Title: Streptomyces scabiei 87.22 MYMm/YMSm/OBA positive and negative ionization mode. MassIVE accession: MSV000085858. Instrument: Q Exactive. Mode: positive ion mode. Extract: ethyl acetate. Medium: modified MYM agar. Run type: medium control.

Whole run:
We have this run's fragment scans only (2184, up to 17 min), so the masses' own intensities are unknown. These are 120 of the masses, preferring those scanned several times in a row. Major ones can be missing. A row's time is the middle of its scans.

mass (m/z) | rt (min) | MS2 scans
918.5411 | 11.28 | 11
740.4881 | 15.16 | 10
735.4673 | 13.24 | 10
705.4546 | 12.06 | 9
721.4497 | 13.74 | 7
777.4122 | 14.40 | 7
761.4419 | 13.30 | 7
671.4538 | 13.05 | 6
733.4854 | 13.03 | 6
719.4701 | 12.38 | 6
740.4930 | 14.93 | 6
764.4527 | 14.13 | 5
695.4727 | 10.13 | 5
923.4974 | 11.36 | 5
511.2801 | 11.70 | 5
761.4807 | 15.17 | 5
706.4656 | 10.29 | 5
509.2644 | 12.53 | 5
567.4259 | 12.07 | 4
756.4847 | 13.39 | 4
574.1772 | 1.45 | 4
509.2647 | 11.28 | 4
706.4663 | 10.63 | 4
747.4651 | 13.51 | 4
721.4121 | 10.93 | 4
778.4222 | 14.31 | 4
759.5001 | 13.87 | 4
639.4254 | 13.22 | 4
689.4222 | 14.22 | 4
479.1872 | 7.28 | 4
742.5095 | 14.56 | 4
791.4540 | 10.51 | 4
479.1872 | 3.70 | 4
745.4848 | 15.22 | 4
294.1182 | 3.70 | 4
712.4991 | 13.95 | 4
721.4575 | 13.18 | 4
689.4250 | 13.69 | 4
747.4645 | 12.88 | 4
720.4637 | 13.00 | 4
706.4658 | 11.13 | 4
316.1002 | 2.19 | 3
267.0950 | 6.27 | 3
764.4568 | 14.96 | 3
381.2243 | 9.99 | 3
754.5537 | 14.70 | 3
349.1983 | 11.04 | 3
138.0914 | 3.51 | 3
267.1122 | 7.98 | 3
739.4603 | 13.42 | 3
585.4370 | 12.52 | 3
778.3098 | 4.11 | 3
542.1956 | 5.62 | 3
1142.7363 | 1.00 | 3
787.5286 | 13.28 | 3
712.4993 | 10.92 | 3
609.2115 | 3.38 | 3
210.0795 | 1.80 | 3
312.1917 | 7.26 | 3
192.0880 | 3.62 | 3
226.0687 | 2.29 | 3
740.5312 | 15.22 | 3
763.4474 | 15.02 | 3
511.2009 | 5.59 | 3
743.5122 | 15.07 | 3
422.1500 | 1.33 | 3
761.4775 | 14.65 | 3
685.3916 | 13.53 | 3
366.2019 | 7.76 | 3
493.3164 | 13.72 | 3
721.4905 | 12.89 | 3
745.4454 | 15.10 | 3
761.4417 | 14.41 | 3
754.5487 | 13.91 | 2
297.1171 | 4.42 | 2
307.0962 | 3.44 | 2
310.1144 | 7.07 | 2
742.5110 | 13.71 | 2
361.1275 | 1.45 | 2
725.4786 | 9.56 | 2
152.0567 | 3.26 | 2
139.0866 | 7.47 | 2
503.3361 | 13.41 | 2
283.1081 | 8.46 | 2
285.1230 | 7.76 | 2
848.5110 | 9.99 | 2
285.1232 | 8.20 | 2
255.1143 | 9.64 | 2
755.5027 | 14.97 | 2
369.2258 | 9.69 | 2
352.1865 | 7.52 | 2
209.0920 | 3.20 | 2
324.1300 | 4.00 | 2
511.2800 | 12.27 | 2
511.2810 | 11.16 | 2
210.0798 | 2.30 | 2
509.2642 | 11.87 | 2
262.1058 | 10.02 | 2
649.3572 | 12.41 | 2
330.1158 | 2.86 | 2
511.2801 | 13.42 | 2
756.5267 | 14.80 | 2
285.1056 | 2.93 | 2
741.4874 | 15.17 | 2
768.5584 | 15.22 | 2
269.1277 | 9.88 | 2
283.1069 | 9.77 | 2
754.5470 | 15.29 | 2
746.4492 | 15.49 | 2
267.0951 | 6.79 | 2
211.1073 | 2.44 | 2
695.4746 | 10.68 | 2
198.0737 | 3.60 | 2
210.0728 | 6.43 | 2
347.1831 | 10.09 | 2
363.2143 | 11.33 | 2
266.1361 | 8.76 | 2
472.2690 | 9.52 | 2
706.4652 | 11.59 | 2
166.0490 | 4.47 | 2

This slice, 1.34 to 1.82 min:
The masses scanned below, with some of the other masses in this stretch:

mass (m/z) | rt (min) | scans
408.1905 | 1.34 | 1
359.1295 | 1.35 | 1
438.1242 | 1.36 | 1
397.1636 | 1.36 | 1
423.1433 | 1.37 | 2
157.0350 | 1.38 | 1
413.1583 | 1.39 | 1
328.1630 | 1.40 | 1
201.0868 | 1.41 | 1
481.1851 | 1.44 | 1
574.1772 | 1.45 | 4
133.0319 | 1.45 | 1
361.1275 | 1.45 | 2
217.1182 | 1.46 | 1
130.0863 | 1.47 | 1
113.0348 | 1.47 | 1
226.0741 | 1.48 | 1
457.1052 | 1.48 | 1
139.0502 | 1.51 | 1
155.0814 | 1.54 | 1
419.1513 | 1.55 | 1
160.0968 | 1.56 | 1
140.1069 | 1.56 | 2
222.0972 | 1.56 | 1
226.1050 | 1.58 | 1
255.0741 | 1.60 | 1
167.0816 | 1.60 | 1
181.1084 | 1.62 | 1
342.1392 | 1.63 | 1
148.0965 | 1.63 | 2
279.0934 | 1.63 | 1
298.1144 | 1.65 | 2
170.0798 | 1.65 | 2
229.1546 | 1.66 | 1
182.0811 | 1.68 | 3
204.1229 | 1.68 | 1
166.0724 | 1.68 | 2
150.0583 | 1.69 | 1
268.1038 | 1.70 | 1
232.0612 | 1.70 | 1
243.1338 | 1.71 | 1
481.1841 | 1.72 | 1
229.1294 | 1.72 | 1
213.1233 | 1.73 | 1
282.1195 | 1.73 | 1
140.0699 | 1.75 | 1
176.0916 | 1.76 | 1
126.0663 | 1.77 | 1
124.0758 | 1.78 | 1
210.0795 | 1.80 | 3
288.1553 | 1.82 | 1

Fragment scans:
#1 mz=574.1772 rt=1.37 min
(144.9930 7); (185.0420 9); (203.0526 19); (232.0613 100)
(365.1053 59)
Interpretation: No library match. No confident formula.

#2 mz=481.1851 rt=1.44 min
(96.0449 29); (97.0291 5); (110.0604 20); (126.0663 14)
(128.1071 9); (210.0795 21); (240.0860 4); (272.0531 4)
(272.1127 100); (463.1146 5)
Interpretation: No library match. No confident formula. Small ions: 128.1071 C7H14NO+, 126.0663 C5H8N3O+, 110.0604 C6H8NO+, 96.0449 C5H6NO+.

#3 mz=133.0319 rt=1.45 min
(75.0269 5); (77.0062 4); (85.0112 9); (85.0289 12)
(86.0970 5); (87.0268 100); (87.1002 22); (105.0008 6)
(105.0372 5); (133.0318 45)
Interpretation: Likely formula C5H8O2S ([M+H]+, ion C5H9O2S+). Estimated probability 0.87.
Candidates for C5H8O2S [M+H]+, with the chance of each: 0.31 3-methylsulfanyloxolan-2-one, CSC1CCOC1=O; 0.69 not listed
Peak formulas, by exact mass: 133.0318 = C5H9O2S+ precursor; 105.0372 = C4H9OS+; 105.0008 = C3H5O2S+; 87.0268 = C4H7S+; 85.0289 = C4H5O2+; 85.0112 = C4H5S+; 77.0062 = C2H5OS+; 75.0269 = C3H7S+

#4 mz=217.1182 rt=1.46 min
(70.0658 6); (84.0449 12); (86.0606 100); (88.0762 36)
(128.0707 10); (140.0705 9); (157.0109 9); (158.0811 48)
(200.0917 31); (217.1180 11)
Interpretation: Likely formula C9H16N2O4 ([M+H]+, ion C9H17N2O4+). Estimated probability 0.87. Likely class: Carboxylic acids and derivatives.
Peak formulas, by exact mass: 217.1180 = C9H17N2O4+ precursor; 200.0917 = C9H14NO4+; 158.0811 = C7H12NO3+; 140.0705 = C7H10NO2+; 128.0707 = C6H10NO2+; 88.0762 = C4H10NO+; 86.0606 = C4H8NO+; 84.0449 = C4H6NO+; 70.0658 = C4H8N+

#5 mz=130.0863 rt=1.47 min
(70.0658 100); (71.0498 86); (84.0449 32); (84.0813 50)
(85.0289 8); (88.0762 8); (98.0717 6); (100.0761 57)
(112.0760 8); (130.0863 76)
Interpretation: Tentatively 4-Acetamidobutanal, CC(=O)NCCCC=O (C6H11NO2, [M+H]+). Estimated probability 0.52.
Candidates for C6H11NO2 [M+H]+, with the chance of each: 0.52 4-Acetamidobutanal, CC(=O)NCCCC=O; 0.48 not listed
Peak formulas, by exact mass: 130.0863 = C6H12NO2+ precursor; 112.0760 = C6H10NO+; 100.0761 = C5H10NO+; 88.0762 = C4H10NO+; 85.0289 = C4H5O2+; 84.0813 = C5H10N+; 84.0449 = C4H6NO+; 71.0498 = C4H7O+; 70.0658 = C4H8N+

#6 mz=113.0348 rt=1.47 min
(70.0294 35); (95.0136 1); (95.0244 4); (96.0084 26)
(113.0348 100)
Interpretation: The ion is C4H5N2O2+. Estimated probability 1.00. Likely class: Diazines.
Peak formulas, by exact mass: 113.0348 = C4H5N2O2+ precursor; 96.0084 = C4H2NO2+; 95.0244 = C4H3N2O+; 70.0294 = C3H4NO+

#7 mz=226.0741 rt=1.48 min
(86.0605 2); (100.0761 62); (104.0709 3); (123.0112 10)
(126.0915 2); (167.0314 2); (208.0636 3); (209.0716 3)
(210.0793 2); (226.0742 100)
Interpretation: Tentatively 3-(4-oxidomorpholin-4-ium-4-yl)propane-1-sulfonic acid, O=S(=O)(O)CCC[N+]1([O-])CCOCC1 (C7H15NO5S, [M+H]+). Estimated probability 0.56.
Candidates for C7H15NO5S [M+H]+, with the chance of each: 0.56 3-(4-oxidomorpholin-4-ium-4-yl)propane-1-sulfonic acid, O=S(=O)(O)CCC[N+]1([O-])CCOCC1; 0.44 not listed
Peak formulas, by exact mass: 226.0742 = C7H16NO5S+ precursor; 208.0636 = C7H14NO4S+; 123.0112 = C3H7O3S+; 104.0709 = C4H10NO2+; 100.0761 = C5H10NO+; 86.0605 = C4H8NO+

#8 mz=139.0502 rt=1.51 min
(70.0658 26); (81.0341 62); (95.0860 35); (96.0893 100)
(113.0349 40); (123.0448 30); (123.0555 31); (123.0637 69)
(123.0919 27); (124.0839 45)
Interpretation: Best ion formula, uncertain: C6H7N2O2+. Some main peaks are unassigned, so the spectrum may be mixed.

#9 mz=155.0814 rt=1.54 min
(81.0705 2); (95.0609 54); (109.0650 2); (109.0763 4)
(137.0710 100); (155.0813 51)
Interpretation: Likely formula C7H10N2O2 ([M+H]+, ion C7H11N2O2+). Estimated probability 0.97.
Peak formulas, by exact mass: 155.0813 = C7H11N2O2+ precursor; 137.0710 = C7H9N2O+; 109.0763 = C6H9N2+; 95.0609 = C5H7N2+

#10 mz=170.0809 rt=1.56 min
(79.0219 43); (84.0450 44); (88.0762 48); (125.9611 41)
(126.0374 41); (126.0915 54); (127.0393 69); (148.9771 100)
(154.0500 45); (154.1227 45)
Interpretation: Best ion formula, uncertain: C8H12NO3+. Estimated probability 0.56.
Peak formulas, by exact mass: 154.0500 = C7H8NO3+; 127.0393 = C6H7O3+; 126.0915 = C7H12NO+; 88.0762 = C4H10NO+; 84.0450 = C4H6NO+

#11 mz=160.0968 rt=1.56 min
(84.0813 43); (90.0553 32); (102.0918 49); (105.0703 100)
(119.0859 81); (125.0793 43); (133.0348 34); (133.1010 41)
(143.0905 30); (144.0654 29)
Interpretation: Best ion formula, uncertain: C7H14NO3+. Some main peaks are unassigned, so the spectrum may be mixed.

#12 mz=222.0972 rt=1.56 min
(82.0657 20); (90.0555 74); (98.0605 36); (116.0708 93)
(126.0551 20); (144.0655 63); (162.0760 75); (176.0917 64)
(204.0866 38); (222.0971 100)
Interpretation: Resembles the [M+H]+ spectrum of a known compound (O=C(O)CC(NCC(O)C(O)CO)C(=O)O, m/z 238.0921); the precursor differs by -O. That gives C8H15NO6 ([M+H]+). The formula is firmer than the structure.
Peak formulas, by exact mass: 222.0971 = C8H16NO6+ precursor; 204.0866 = C8H14NO5+; 176.0917 = C7H14NO4+; 162.0760 = C6H12NO4+; 144.0655 = C6H10NO3+; 126.0551 = C6H8NO2+; 116.0708 = C5H10NO2+; 98.0605 = C5H8NO+

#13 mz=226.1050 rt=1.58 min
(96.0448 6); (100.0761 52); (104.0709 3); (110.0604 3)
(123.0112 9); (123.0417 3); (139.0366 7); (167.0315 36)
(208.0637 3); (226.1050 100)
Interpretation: Likely formula C9H17NO4 ([M+Na]+, ion C9H17NNaO4+). Estimated probability 0.81.
Peak formulas, by exact mass: 226.1050 = C9H17NNaO4+ precursor; 167.0315 = C6H8NaO4+; 139.0366 = C5H8NaO3+; 123.0417 = C5H8NaO2+; 110.0604 = C6H8NO+; 104.0709 = C4H10NO2+; 100.0761 = C5H10NO+; 96.0448 = C5H6NO+

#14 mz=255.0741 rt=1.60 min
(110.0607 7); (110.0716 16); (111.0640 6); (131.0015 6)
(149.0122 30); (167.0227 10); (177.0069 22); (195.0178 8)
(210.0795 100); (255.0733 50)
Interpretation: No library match. No confident formula. Small ions: 110.0716 C5H8N3+, 110.0607 C6H8NO+.

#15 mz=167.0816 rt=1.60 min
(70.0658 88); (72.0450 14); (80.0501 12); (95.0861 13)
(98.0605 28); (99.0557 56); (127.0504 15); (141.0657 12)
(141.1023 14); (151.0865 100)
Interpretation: The ion is C8H11N2O2+. Estimated probability 0.91.
Peak formulas, by exact mass: 141.0657 = C6H9N2O2+; 127.0504 = C5H7N2O2+; 99.0557 = C4H7N2O+; 98.0605 = C5H8NO+; 95.0861 = C7H11+; 80.0501 = C5H6N+; 72.0450 = C3H6NO+; 70.0658 = C4H8N+

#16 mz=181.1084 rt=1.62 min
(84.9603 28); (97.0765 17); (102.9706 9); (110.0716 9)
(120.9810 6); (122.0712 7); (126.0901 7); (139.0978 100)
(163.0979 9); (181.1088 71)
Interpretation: The ion is C8H13N4O+. Estimated probability 1.00.
Peak formulas, by exact mass: 181.1088 = C8H13N4O+ precursor; 163.0979 = C8H11N4+; 139.0978 = C6H11N4+; 122.0712 = C6H8N3+; 110.0716 = C5H8N3+; 97.0765 = C5H9N2+

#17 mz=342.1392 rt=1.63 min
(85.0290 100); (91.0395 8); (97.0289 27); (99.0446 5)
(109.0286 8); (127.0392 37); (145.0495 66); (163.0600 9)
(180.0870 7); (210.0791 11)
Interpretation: Likely formula C12H20O10 ([M+NH4]+, ion C12H24NO10+). Estimated probability 0.99.
Candidates for C12H20O10 [M+NH4]+, with the chance of each: 0.05 OCC1OC(OC2(CO)OC3COC2C3O)C(O)C(O)C1O; 0.05 OCC1OC(OC2C3COC(O3)C(O)C2O)C(O)C(O)C1O; 0.04 OCC1OC2OC3C(OC(CO)C(O)C3O)OC2C(O)C1O; 0.86 not listed
Peak formulas, by exact mass: 180.0870 = C6H14NO5+; 163.0600 = C6H11O5+; 145.0495 = C6H9O4+; 127.0392 = C6H7O3+; 109.0286 = C6H5O2+; 99.0446 = C5H7O2+; 97.0289 = C5H5O2+; 91.0395 = C3H7O3+; 85.0290 = C4H5O2+

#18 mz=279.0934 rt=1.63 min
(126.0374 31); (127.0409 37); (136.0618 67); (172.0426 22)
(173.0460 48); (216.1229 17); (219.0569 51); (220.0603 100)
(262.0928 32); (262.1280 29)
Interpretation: Best ion formula, uncertain: C18H16OP+. This spectrum alone may not be enough to confirm it. Some main peaks are unassigned, so the spectrum may be mixed.

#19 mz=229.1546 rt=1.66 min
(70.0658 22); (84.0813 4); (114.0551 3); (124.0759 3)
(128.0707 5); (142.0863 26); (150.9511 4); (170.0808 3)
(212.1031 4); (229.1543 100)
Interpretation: Tentatively Tmap, CC(C(=O)N1CCCC1C(=O)[O-])[N+](C)(C)C (C11H21N2O3, [M]+). Estimated probability 0.66. Likely class: Carboxylic acids and derivatives.
Candidates for C11H20N2O3 [M]+, with the chance of each: 0.66 Tmap, CC(C(=O)N1CCCC1C(=O)[O-])[N+](C)(C)C; 0.34 not listed
Peak formulas, by exact mass: 229.1543 = C11H21N2O3+ precursor; 170.0808 = C8H12NO3+; 142.0863 = C7H12NO2+; 128.0707 = C6H10NO2+; 124.0759 = C7H10NO+; 114.0551 = C5H8NO2+; 84.0813 = C5H10N+; 70.0658 = C4H8N+

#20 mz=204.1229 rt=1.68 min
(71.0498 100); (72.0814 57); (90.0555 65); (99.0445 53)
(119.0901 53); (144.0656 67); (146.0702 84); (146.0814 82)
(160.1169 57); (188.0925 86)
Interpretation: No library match. No confident formula. Precursor loses C5H8O4 to 72.0814. Small ions: 146.0814 C6H12NO3+, 144.0656 C6H10NO3+, 99.0445 C5H7O2+, 90.0555 C3H8NO2+, 72.0814 C4H10N+.

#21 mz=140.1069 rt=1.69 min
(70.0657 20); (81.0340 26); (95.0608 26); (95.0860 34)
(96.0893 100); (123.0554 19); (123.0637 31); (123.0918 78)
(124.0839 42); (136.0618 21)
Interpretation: Likely formula C8H13NO ([M+H]+, ion C8H14NO+). Some main peaks are unassigned, so the spectrum may be mixed.

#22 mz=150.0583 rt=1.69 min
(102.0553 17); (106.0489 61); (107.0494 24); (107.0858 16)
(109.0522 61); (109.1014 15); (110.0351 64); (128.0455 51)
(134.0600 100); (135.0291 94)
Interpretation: Best ion formula, uncertain: C5H12NO2S+. Some main peaks are unassigned, so the spectrum may be mixed.

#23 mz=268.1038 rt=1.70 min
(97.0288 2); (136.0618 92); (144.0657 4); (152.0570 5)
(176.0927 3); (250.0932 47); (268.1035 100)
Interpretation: Tentatively Adenosine, Nc1ncnc2c1ncn2C1OC(CO)C(O)C1O or a related isomer (C10H13N5O4, [M+H]+). Estimated probability 0.58.
Peak formulas, by exact mass: 268.1035 = C10H14N5O4+ precursor; 250.0932 = C10H12N5O3+; 152.0570 = C5H6N5O+; 144.0657 = C6H10NO3+; 136.0618 = C5H6N5+

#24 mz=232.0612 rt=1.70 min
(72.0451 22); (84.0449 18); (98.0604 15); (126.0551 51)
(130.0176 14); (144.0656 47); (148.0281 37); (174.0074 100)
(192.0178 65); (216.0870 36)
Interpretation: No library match. No confident formula. Small ions: 126.0551 C6H8NO2+, 84.0449 C4H6NO+.

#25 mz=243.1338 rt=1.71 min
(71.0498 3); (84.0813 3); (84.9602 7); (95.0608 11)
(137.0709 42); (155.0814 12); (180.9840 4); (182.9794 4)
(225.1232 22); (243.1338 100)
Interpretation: The ion is C11H19N2O4+. Estimated probability 0.99.
Peak formulas, by exact mass: 243.1338 = C11H19N2O4+ precursor; 225.1232 = C11H17N2O3+; 155.0814 = C7H11N2O2+; 137.0709 = C7H9N2O+; 95.0608 = C5H7N2+; 84.0813 = C5H10N+; 71.0498 = C4H7O+

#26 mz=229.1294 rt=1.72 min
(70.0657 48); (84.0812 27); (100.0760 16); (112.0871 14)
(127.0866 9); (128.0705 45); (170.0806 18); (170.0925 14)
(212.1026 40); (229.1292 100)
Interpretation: Likely formula C9H16N4O3 ([M+H]+, ion C9H17N4O3+). Estimated probability 0.77. Likely class: Carboxylic acids and derivatives.
Peak formulas, by exact mass: 229.1292 = C9H17N4O3+ precursor; 212.1026 = C9H14N3O3+; 170.0925 = C7H12N3O2+; 170.0806 = C8H12NO3+; 128.0705 = C6H10NO2+; 127.0866 = C6H11N2O+; 112.0871 = C5H10N3+; 100.0760 = C5H10NO+; 84.0812 = C5H10N+; 70.0657 = C4H8N+

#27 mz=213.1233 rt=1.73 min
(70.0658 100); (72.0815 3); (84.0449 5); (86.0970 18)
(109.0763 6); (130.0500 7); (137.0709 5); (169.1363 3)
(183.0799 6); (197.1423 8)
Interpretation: Tentatively Pro-Pro, O=C(O)C1CCCN1C(=O)C1CCCN1 or a related isomer (C10H16N2O3, [M+H]+). Estimated probability 0.55. Likely class: Carboxylic acids and derivatives.
Peak formulas, by exact mass: 137.0709 = C7H9N2O+; 130.0500 = C5H8NO3+; 109.0763 = C6H9N2+; 86.0970 = C5H12N+; 84.0449 = C4H6NO+; 70.0658 = C4H8N+

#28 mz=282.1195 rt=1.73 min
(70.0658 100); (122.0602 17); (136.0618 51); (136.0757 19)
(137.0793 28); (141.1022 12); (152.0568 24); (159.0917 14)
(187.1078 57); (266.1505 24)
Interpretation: Likely formula C11H15N5O4 ([M+H]+, ion C11H16N5O4+). Estimated probability 0.88.
Peak formulas, by exact mass: 187.1078 = C8H15N2O3+; 159.0917 = C10H11N2+; 152.0568 = C5H6N5O+; 141.1022 = C7H13N2O+; 136.0757 = C8H10NO+; 136.0618 = C5H6N5+; 122.0602 = C7H8NO+; 70.0658 = C4H8N+

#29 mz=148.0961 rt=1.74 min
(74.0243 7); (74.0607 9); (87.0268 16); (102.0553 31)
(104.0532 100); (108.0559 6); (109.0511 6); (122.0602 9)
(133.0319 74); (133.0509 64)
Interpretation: The ion is C6H14NO3+. Some main peaks are unassigned, so the spectrum may be mixed.

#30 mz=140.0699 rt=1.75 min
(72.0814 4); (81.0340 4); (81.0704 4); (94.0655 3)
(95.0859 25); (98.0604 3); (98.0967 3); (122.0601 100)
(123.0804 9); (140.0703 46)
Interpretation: Likely formula C7H9NO2 ([M+H]+, ion C7H10NO2+). Estimated probability 0.88.
Peak formulas, by exact mass: 140.0703 = C7H10NO2+ precursor; 122.0601 = C7H8NO+

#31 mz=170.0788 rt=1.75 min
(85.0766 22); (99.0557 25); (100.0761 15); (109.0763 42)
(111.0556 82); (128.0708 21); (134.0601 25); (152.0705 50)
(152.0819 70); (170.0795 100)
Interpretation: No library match. No confident formula. Small ions: 128.0708 C6H10NO2+, 111.0556 C5H7N2O+, 100.0761 C5H10NO+, 99.0557 C4H7N2O+.

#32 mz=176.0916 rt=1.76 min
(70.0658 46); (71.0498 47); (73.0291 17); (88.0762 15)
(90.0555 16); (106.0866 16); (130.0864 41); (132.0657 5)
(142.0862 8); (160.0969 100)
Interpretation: The ion is C7H14NO4+. Estimated probability 0.99.
Peak formulas, by exact mass: 132.0657 = C5H10NO3+; 130.0864 = C6H12NO2+; 106.0866 = C4H12NO2+; 90.0555 = C3H8NO2+; 88.0762 = C4H10NO+; 73.0291 = C3H5O2+; 71.0498 = C4H7O+; 70.0658 = C4H8N+

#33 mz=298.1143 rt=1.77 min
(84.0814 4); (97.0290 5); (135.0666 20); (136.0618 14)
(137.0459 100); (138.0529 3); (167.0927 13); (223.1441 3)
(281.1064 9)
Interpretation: The ion is C11H16N5O5+. Estimated probability 0.95.
Peak formulas, by exact mass: 137.0459 = C5H5N4O+; 136.0618 = C5H6N5+; 135.0666 = C6H7N4+; 97.0290 = C5H5O2+

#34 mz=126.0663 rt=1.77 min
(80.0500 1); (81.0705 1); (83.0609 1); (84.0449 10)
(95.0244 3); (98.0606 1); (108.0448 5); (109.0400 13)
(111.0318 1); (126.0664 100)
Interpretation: Likely formula C5H7N3O ([M+H]+, ion C5H8N3O+). Estimated probability 0.99. Likely class: Diazines.
Candidates for C5H7N3O [M+H]+, with the chance of each: 0.22 1-Methylcytosine, Cn1ccc(N)nc1=O; 0.10 3-Methylcytosine, Cn1c(N)ccnc1=O; 0.10 2-amino-1-methylpyrimidin-4-one, Cn1ccc(=O)nc1N; 0.07 2-amino-4-hydroxy-6-methylpyrimidine, Cc1cc(O)nc(N)n1; 0.51 not listed
Peak formulas, by exact mass: 126.0664 = C5H8N3O+ precursor; 109.0400 = C5H5N2O+; 95.0244 = C4H3N2O+; 84.0449 = C4H6NO+; 83.0609 = C4H7N2+

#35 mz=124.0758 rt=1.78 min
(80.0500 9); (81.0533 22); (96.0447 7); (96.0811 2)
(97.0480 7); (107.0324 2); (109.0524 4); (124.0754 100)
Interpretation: Likely formula C7H9NO ([M+H]+, ion C7H10NO+).

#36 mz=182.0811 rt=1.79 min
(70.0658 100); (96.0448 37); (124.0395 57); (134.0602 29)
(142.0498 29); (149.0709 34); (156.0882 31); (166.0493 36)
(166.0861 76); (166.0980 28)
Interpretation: The ion is C9H12NO3+. Estimated probability 1.00.
Peak formulas, by exact mass: 166.0493 = C8H8NO3+; 142.0498 = C6H8NO3+; 134.0602 = C8H8NO+; 124.0395 = C6H6NO2+; 96.0448 = C5H6NO+; 70.0658 = C4H8N+

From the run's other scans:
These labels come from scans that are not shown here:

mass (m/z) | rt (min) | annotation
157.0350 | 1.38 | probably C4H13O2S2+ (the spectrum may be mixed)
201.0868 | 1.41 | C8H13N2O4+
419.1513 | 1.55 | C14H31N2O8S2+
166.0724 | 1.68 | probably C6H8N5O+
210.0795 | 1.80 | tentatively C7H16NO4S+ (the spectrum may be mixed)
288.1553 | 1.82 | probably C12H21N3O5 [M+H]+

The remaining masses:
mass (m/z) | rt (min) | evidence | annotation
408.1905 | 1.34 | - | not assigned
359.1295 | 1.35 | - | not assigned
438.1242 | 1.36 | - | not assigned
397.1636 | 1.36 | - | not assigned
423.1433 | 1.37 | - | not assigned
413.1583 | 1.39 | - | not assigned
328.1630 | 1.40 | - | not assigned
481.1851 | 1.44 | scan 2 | not assigned
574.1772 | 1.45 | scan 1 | not assigned
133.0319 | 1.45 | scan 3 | probably C5H8O2S [M+H]+
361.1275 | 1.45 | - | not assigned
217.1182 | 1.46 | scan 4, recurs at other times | probably C9H16N2O4 [M+H]+ (perhaps background, or a peak's tail)
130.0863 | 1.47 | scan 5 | tentatively 4-Acetamidobutanal, C6H11NO2 [M+H]+
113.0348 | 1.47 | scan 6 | C4H5N2O2+
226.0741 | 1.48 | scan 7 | tentatively 3-(4-oxidomorpholin-4-ium-4-yl)propane-1-sulfonic acid, C7H15NO5S [M+H]+
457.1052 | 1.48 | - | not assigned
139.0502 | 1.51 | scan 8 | tentatively C6H7N2O2+ (the spectrum may be mixed)
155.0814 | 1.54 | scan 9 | probably C7H10N2O2 [M+H]+
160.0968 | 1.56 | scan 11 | tentatively C7H14NO3+ (the spectrum may be mixed)
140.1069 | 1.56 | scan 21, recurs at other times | probably C8H13NO [M+H]+ (the spectrum may be mixed) (perhaps background, or a peak's tail)
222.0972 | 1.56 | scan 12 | probably C8H15NO6 [M+H]+
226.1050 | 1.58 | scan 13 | probably C9H17NO4 [M+Na]+
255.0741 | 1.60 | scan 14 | not assigned
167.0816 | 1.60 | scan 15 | C8H11N2O2+
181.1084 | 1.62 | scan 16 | C8H13N4O+
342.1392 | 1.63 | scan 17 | probably C12H20O10 [M+NH4]+
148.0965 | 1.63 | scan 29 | probably C6H14NO3+ (the spectrum may be mixed)
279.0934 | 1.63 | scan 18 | tentatively C18H16OP+ (the spectrum may be mixed)
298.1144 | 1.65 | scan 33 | C11H16N5O5+
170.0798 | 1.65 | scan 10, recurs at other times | tentatively C8H12NO3+ (perhaps background, or a peak's tail)
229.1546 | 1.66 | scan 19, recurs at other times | tentatively Tmap, C11H21N2O3 [M]+ (perhaps background, or a peak's tail)
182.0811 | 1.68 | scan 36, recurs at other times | C9H12NO3+ (perhaps background, or a peak's tail)
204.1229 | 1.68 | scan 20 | not assigned
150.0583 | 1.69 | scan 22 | tentatively C5H12NO2S+ (the spectrum may be mixed)
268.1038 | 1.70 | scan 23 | tentatively Adenosine or an isomer, C10H13N5O4 [M+H]+
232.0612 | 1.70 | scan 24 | not assigned
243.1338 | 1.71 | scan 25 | C11H19N2O4+
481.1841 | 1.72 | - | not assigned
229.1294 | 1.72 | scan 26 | probably C9H16N4O3 [M+H]+
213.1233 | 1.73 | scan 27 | tentatively Pro-Pro or an isomer, C10H16N2O3 [M+H]+
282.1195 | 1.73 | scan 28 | probably C11H15N5O4 [M+H]+
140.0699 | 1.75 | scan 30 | probably C7H9NO2 [M+H]+
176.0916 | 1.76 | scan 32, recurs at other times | C7H14NO4+ (perhaps background, or a peak's tail)
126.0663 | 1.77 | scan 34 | probably C5H7N3O [M+H]+
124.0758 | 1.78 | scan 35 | probably C7H9NO [M+H]+